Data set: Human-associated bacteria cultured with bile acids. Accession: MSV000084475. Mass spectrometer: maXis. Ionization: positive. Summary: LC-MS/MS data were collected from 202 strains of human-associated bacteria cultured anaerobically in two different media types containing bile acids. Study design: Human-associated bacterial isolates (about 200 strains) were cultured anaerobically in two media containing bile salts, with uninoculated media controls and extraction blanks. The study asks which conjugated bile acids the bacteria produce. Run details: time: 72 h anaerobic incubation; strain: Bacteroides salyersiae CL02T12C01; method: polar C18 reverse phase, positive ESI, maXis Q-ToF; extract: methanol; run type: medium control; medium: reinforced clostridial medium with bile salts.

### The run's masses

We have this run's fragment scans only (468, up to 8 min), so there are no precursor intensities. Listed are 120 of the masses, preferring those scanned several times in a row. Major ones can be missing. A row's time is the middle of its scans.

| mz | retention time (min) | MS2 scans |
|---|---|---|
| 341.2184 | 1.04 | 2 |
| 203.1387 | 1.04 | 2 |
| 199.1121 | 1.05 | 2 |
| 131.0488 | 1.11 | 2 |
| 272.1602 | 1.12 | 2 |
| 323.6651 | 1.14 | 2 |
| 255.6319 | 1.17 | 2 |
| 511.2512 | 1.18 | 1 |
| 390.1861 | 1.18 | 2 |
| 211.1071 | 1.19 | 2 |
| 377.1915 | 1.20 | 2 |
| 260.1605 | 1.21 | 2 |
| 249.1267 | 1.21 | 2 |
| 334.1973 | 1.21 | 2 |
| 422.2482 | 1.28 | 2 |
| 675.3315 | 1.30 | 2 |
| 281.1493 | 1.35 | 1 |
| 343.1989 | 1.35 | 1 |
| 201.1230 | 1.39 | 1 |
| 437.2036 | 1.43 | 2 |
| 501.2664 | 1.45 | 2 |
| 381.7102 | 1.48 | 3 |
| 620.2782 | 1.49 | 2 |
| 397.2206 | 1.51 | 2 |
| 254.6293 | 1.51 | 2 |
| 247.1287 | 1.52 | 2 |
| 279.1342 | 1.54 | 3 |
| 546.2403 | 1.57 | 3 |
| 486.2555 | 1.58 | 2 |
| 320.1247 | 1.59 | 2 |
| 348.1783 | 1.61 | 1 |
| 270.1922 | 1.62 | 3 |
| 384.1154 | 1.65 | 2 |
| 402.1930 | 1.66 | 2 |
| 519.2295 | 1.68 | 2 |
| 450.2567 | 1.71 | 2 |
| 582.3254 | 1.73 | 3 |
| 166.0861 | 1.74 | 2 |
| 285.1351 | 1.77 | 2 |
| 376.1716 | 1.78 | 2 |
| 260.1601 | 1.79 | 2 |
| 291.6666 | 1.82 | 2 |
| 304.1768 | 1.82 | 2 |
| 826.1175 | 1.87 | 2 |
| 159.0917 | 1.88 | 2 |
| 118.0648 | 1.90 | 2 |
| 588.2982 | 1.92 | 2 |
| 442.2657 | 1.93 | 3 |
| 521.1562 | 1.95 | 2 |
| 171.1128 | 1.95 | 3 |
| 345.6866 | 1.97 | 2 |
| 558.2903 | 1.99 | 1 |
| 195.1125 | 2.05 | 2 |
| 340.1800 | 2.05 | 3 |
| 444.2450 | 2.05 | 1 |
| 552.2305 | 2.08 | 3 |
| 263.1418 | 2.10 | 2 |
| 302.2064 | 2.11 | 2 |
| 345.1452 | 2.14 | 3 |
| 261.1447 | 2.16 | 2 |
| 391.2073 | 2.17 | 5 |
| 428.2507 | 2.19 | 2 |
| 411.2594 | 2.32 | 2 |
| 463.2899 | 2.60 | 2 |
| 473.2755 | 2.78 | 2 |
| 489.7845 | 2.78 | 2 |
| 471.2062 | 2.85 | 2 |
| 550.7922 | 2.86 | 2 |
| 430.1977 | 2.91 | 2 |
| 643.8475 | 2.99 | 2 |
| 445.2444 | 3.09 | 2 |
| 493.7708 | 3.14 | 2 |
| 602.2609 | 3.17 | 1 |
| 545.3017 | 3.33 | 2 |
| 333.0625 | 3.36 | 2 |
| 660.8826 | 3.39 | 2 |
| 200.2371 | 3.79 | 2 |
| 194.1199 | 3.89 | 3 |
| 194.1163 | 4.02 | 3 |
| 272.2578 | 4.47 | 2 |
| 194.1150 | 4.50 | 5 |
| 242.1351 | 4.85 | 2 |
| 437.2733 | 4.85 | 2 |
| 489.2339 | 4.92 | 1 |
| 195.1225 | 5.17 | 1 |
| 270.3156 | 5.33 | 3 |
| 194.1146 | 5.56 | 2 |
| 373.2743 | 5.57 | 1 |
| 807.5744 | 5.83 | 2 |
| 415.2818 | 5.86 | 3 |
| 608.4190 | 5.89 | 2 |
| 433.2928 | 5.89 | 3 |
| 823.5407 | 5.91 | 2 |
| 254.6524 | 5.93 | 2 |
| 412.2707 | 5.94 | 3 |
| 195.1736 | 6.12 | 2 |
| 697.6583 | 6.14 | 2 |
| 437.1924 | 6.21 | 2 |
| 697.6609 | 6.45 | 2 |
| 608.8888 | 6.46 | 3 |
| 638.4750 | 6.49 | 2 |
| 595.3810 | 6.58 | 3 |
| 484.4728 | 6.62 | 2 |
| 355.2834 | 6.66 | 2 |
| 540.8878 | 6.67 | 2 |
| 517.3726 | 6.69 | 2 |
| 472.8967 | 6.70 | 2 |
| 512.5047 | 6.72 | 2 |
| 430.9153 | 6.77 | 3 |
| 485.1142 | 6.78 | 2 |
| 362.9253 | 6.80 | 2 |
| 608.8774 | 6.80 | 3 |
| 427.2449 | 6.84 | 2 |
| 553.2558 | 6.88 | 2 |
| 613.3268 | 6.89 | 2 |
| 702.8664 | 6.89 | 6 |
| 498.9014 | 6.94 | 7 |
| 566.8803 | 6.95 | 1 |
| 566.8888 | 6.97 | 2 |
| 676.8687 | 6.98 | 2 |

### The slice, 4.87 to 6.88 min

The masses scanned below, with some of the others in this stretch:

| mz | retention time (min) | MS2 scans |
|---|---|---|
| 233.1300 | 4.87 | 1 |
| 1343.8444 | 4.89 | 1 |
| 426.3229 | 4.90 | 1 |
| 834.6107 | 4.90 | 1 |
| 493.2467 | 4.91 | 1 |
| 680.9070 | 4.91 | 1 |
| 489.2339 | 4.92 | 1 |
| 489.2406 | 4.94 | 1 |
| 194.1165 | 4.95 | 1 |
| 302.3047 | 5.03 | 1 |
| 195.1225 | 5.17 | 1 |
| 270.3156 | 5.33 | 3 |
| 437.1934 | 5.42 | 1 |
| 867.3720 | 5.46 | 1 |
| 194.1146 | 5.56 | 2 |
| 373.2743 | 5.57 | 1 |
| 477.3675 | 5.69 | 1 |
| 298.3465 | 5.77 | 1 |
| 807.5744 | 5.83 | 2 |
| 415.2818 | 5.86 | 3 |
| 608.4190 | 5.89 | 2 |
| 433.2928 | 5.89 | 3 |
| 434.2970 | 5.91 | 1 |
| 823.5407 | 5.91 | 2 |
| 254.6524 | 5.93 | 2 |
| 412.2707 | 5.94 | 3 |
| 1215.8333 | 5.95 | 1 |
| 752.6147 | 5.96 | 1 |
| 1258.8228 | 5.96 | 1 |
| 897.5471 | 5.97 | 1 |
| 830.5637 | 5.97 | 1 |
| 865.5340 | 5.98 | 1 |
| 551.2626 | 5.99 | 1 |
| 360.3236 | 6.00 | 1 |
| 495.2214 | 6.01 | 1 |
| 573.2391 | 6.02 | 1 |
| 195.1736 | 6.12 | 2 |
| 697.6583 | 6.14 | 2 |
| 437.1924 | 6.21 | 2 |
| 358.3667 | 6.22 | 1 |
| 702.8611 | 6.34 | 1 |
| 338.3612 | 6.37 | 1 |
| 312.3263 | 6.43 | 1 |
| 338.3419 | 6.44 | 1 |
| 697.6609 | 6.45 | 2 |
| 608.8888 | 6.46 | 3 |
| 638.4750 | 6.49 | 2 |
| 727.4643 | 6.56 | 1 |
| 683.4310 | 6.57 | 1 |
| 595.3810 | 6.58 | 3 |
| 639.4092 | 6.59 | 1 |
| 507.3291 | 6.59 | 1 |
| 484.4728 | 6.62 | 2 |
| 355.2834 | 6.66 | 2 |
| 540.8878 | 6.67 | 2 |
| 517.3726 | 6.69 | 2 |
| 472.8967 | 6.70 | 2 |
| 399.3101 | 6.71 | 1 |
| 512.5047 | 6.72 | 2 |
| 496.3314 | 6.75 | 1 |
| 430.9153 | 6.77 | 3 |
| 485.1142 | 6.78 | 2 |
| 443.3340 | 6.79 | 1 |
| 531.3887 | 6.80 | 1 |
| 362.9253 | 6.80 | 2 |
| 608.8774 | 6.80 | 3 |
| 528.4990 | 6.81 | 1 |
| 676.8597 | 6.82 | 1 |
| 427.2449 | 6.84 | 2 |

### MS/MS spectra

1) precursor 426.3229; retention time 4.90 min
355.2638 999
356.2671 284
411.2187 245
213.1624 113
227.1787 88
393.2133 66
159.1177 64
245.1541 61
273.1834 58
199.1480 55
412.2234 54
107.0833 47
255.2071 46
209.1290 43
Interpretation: Tentatively cholic acid, CC(CCC(=O)O)C1CCC2C3C(O)CC4CC(O)CCC4(C)C3CC(O)C12C or a related isomer (C24H40O5, [M+NH4]+). This ion alone may not settle the call.
Annotated peaks: 355.2638: C24H35O2+; 227.1787: C17H23+; 213.1624: C16H21+; 199.1480: C15H19+

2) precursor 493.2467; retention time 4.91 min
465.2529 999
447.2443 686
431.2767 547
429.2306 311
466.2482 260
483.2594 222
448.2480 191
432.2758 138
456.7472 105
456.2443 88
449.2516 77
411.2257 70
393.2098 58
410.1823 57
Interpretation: Tentative composition C27H33N4O5+. A better scan would help confirm this.

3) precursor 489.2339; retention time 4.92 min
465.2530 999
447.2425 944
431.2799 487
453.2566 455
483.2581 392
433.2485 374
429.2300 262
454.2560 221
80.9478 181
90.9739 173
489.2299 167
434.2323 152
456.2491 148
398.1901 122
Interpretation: Neutral losses: HCl to 453.2566.

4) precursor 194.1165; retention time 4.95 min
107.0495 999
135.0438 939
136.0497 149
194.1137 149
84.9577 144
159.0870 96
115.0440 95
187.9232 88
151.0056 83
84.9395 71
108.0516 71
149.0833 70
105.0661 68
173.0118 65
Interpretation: The ion is C11H16NO2+. A better scan would help confirm this.
Annotated peaks: 135.0438: C8H7O2+ (loss of C3H9N); 107.0495: C7H7O+ (loss of C4H9NO)

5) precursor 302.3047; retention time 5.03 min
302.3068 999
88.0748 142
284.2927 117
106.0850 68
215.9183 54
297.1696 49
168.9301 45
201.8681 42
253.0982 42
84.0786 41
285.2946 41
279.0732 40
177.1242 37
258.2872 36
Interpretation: Neutral losses: H2O to 284.2927. Low-mass fragments fit 106.0850 C4H12NO2+, 88.0748 C4H10NO+. Ranked ion formulas (unconfirmed): C18H40NO2+, score 0.36.

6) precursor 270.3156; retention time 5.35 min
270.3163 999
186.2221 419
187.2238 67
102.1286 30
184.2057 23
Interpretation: The ion is C18H40N+. Likely class: Organonitrogen compounds. A better scan would help confirm this.
Annotated peaks: 270.3163: C18H40N+ (precursor); 186.2221: C12H28N+ (loss of C6H12); 184.2057: C12H26N+ (loss of C6H14)

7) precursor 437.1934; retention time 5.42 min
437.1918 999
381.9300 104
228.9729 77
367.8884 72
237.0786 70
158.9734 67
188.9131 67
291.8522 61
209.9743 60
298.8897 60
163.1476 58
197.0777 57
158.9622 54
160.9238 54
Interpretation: Tentative composition C24H30NaO6+. A better scan would help confirm this.

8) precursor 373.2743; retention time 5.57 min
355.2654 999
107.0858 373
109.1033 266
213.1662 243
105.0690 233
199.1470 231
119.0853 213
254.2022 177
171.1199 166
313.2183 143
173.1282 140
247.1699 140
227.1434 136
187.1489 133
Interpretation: The ion is C24H37O3+.

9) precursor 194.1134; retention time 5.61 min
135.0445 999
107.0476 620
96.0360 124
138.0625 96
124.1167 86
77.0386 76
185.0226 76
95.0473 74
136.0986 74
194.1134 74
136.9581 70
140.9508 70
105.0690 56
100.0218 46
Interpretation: Unassigned.

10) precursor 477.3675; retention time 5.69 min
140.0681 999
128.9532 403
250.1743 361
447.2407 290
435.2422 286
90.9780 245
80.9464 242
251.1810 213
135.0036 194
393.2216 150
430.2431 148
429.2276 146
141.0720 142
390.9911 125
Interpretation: Not annotated.

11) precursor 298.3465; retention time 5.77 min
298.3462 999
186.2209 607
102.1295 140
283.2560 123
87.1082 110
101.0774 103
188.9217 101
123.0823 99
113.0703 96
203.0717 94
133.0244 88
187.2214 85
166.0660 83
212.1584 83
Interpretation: The ion is C20H44N+.

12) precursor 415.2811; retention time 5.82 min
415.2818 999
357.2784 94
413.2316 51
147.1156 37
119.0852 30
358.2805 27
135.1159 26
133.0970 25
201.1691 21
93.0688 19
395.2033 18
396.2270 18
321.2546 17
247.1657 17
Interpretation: The ion is C24H40NaO4+. May be an in-source fragment.

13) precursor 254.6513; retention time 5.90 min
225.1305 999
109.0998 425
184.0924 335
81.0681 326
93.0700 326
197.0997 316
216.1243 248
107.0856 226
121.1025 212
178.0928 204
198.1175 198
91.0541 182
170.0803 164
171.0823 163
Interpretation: No confident match or formula.

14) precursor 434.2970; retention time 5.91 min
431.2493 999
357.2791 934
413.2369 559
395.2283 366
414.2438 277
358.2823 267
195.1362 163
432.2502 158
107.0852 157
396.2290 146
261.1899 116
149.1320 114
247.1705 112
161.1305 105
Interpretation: Low-mass fragments fit 149.1320 C11H17+, 107.0852 C8H11+.

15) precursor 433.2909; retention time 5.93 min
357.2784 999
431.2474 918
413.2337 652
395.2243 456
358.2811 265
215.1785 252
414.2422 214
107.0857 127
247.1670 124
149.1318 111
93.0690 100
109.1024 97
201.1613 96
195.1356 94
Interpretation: The ion is C24H42NaO5+. This ion alone may not settle the call.

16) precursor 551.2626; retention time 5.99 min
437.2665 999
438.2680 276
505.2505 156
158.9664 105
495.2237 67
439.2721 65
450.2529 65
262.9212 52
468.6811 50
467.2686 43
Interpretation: Tentative composition C30H40NaO8+. A better scan would help confirm this.

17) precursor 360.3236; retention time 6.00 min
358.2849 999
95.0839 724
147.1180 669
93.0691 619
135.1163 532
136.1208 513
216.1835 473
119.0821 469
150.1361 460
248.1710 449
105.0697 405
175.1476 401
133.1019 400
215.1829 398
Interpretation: The ion is C22H43NNaO+. This ion alone may not settle the call.

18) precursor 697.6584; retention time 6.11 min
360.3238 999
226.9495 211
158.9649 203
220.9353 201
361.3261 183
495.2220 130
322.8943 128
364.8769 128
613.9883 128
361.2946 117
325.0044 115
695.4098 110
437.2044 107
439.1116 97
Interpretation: Tentative composition C44H86N2NaO2+. A better scan would help confirm this. Some main peaks are unassigned, so the spectrum may be mixed.

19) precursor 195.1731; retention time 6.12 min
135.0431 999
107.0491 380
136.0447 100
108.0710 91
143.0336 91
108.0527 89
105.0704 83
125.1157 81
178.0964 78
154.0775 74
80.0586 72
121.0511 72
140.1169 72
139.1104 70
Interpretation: Tentative composition C13H23O+. Some main peaks are unassigned, so the spectrum may be mixed.

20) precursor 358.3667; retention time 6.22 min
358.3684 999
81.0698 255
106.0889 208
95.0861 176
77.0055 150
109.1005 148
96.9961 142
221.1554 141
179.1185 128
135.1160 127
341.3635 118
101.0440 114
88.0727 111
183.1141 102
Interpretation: Tentative composition C22H48NO2+. A better scan would help confirm this.

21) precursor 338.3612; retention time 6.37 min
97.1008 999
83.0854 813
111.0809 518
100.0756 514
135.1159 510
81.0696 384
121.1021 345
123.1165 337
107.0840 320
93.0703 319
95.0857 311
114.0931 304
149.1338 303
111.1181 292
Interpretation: Low-mass fragments fit 135.1159 C10H15+, 123.1165 C9H15+, 111.0809 C7H11O+, 100.0756 C5H10NO+, 97.1008 C7H13+, 95.0857 C7H11+, 93.0703 C7H9+, 83.0854 C6H11+, 81.0696 C6H9+.

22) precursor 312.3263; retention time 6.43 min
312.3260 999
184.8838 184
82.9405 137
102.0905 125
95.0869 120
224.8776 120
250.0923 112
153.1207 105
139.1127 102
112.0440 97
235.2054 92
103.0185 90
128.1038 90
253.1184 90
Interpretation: Tentative composition C20H42NO+. A better scan would help confirm this.

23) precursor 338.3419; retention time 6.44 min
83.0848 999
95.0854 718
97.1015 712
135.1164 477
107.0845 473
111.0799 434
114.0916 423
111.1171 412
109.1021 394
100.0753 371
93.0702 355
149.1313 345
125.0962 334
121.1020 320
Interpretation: C22H44NO+; most likely C22H43NO as [M+H]+. No structure assigned. Likely class: Fatty Acyls.
Annotated peaks: 149.1313: C11H17+; 135.1164: C10H15+; 125.0962: C8H13O+; 114.0916: C6H12NO+; 111.1171: C8H15+; 111.0799: C7H11O+; 107.0845: C8H11+; 100.0753: C5H10NO+; 97.1015: C7H13+; 95.0854: C7H11+; 93.0702: C7H9+; 83.0848: C6H11+

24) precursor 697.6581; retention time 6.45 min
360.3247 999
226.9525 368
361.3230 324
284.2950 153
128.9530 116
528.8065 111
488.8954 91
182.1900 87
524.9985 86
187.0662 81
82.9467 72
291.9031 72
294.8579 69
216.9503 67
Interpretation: Comes out with scan 23, and together they fit one molecule, C22H43NO, as [M+H]+ there and [2M+Na]+ here. That would make the ion C44H86N2NaO2+.
Annotated peaks: 360.3247: C24H42NO+; 284.2950: C18H38NO+; 182.1900: C12H24N+

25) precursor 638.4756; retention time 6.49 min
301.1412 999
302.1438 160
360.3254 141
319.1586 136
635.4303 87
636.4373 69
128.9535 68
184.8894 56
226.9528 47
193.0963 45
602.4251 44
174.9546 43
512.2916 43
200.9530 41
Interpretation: Tentative composition C33H69NO8P+. A better scan would help confirm this.

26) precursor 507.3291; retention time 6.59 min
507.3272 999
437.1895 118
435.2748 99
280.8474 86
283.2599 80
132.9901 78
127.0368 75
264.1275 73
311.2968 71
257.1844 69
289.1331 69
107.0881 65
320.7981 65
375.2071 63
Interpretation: Tentative composition C29H47O7+. A better scan would help confirm this.

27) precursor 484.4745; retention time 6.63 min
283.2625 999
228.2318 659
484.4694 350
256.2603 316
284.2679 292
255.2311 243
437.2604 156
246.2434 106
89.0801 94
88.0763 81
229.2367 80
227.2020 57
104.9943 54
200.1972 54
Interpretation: The ion is C30H62NO3+. A better scan would help confirm this.
Annotated peaks: 484.4694: C30H62NO3+ (precursor); 283.2625: C18H35O2+; 255.2311: C16H31O2+; 228.2318: C14H30NO+; 88.0763: C4H10NO+

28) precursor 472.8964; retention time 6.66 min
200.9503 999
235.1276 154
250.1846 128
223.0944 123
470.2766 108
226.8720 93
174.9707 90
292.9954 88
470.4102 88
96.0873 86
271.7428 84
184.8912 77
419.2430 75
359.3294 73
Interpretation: Tentative composition C19H9BrCl2NaO4+.
Annotated peaks: 292.9954: C15H7ClNaO3+; 174.9707: C7H5Cl2O+

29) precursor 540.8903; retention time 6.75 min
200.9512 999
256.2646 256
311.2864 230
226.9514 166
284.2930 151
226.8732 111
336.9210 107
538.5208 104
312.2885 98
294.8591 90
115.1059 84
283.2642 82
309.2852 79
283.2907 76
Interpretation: Reads as inorganic or metal-containing ion. A better scan would help confirm this.

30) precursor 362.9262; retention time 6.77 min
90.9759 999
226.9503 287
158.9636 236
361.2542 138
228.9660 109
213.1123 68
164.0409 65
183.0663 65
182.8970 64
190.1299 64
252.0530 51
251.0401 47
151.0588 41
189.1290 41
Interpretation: Reads as salt cluster ion.

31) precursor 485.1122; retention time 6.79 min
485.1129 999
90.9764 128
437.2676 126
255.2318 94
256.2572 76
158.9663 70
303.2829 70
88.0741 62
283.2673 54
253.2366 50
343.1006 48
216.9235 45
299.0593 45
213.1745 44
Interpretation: The ion is C23H21F3N2NaO3S+. This ion alone may not settle the call.

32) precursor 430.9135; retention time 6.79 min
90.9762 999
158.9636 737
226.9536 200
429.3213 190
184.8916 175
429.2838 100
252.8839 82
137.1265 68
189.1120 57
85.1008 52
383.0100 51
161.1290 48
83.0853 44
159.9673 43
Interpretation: Reads as salt cluster ion.

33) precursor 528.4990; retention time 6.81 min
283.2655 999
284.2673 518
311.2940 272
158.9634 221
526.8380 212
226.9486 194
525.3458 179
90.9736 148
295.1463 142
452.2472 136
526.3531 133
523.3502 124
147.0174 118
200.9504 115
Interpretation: Tentative composition C32H66NO4+. Some main peaks are unassigned, so the spectrum may be mixed.

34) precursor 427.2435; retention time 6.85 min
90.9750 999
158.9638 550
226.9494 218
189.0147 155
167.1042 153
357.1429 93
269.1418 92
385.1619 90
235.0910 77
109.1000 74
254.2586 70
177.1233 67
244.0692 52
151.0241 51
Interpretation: Tentative composition C24H36NaO5+. A better scan would help confirm this. Some main peaks are unassigned, so the spectrum may be mixed.

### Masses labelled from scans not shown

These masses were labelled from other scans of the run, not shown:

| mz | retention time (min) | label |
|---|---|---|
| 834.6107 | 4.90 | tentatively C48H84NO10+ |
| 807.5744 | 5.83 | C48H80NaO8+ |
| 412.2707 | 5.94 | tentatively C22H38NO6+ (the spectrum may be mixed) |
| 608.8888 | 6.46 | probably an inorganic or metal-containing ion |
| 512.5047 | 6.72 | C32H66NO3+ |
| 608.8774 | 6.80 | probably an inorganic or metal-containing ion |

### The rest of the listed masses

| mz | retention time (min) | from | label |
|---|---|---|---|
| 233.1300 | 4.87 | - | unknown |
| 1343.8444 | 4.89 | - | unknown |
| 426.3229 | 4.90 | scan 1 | tentatively cholic acid or an isomer, C24H40O5 [M+NH4]+ |
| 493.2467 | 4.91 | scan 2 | tentatively C27H33N4O5+ |
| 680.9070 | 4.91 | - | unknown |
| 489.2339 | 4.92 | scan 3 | unknown |
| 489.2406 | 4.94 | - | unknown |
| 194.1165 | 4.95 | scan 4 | probably C11H16NO2+ |
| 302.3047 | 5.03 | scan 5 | unknown |
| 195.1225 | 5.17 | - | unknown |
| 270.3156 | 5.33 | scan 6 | probably C18H40N+ |
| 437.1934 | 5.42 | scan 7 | tentatively C24H30NaO6+ |
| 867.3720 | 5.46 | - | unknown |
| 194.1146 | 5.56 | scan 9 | unknown |
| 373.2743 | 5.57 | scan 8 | probably C24H37O3+ |
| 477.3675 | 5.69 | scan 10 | unknown |
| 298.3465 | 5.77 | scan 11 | probably C20H44N+ |
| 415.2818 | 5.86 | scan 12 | probably C24H40NaO4+ |
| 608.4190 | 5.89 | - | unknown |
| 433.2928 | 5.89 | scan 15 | probably C24H42NaO5+ |
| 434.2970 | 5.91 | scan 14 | unknown |
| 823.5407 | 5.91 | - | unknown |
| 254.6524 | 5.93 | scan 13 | unknown |
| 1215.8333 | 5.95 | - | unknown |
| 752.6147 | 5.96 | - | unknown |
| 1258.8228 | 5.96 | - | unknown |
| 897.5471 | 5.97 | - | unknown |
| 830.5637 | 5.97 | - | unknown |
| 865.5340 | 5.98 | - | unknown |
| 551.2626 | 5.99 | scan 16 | tentatively C30H40NaO8+ |
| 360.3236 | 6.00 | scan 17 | probably C22H43NNaO+ |
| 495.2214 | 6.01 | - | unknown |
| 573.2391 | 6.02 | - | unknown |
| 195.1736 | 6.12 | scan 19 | tentatively C13H23O+ (the spectrum may be mixed) |
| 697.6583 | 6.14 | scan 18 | tentatively C44H86N2NaO2+ (the spectrum may be mixed) |
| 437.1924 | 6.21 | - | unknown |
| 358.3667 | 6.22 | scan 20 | tentatively C22H48NO2+ |
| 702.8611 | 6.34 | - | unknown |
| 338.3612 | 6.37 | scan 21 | unknown |
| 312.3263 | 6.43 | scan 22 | tentatively C20H42NO+ |
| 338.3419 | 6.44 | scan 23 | probably C22H43NO [M+H]+ |
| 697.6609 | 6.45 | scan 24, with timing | probably [2M+Na]+ of the molecule that gives 338.3419 (C22H43NO) |
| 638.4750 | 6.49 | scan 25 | tentatively C33H69NO8P+ |
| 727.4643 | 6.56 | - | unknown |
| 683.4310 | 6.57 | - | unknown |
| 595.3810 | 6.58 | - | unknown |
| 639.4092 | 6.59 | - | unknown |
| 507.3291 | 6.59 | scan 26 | tentatively C29H47O7+ |
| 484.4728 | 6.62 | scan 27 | probably C30H62NO3+ |
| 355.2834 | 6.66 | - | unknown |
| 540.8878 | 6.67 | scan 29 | probably an inorganic or metal-containing ion |
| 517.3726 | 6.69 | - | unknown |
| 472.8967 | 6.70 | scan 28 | tentatively C19H9BrCl2NaO4+ |
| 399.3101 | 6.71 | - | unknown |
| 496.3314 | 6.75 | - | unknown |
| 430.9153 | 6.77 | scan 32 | probably a salt cluster ion |
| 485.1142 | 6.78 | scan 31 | probably C23H21F3N2NaO3S+ |
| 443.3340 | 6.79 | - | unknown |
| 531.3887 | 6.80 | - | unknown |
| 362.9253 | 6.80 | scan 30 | probably a salt cluster ion |
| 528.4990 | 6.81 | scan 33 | tentatively C32H66NO4+ (the spectrum may be mixed) |
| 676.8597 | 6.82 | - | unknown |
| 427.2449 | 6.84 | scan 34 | tentatively C24H36NaO5+ (the spectrum may be mixed) |

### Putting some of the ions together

- At 6.44 min, 2 masses probably come from one molecule, C22H43NO: 338.3419 [M+H]+ and 697.6609 [2M+Na]+.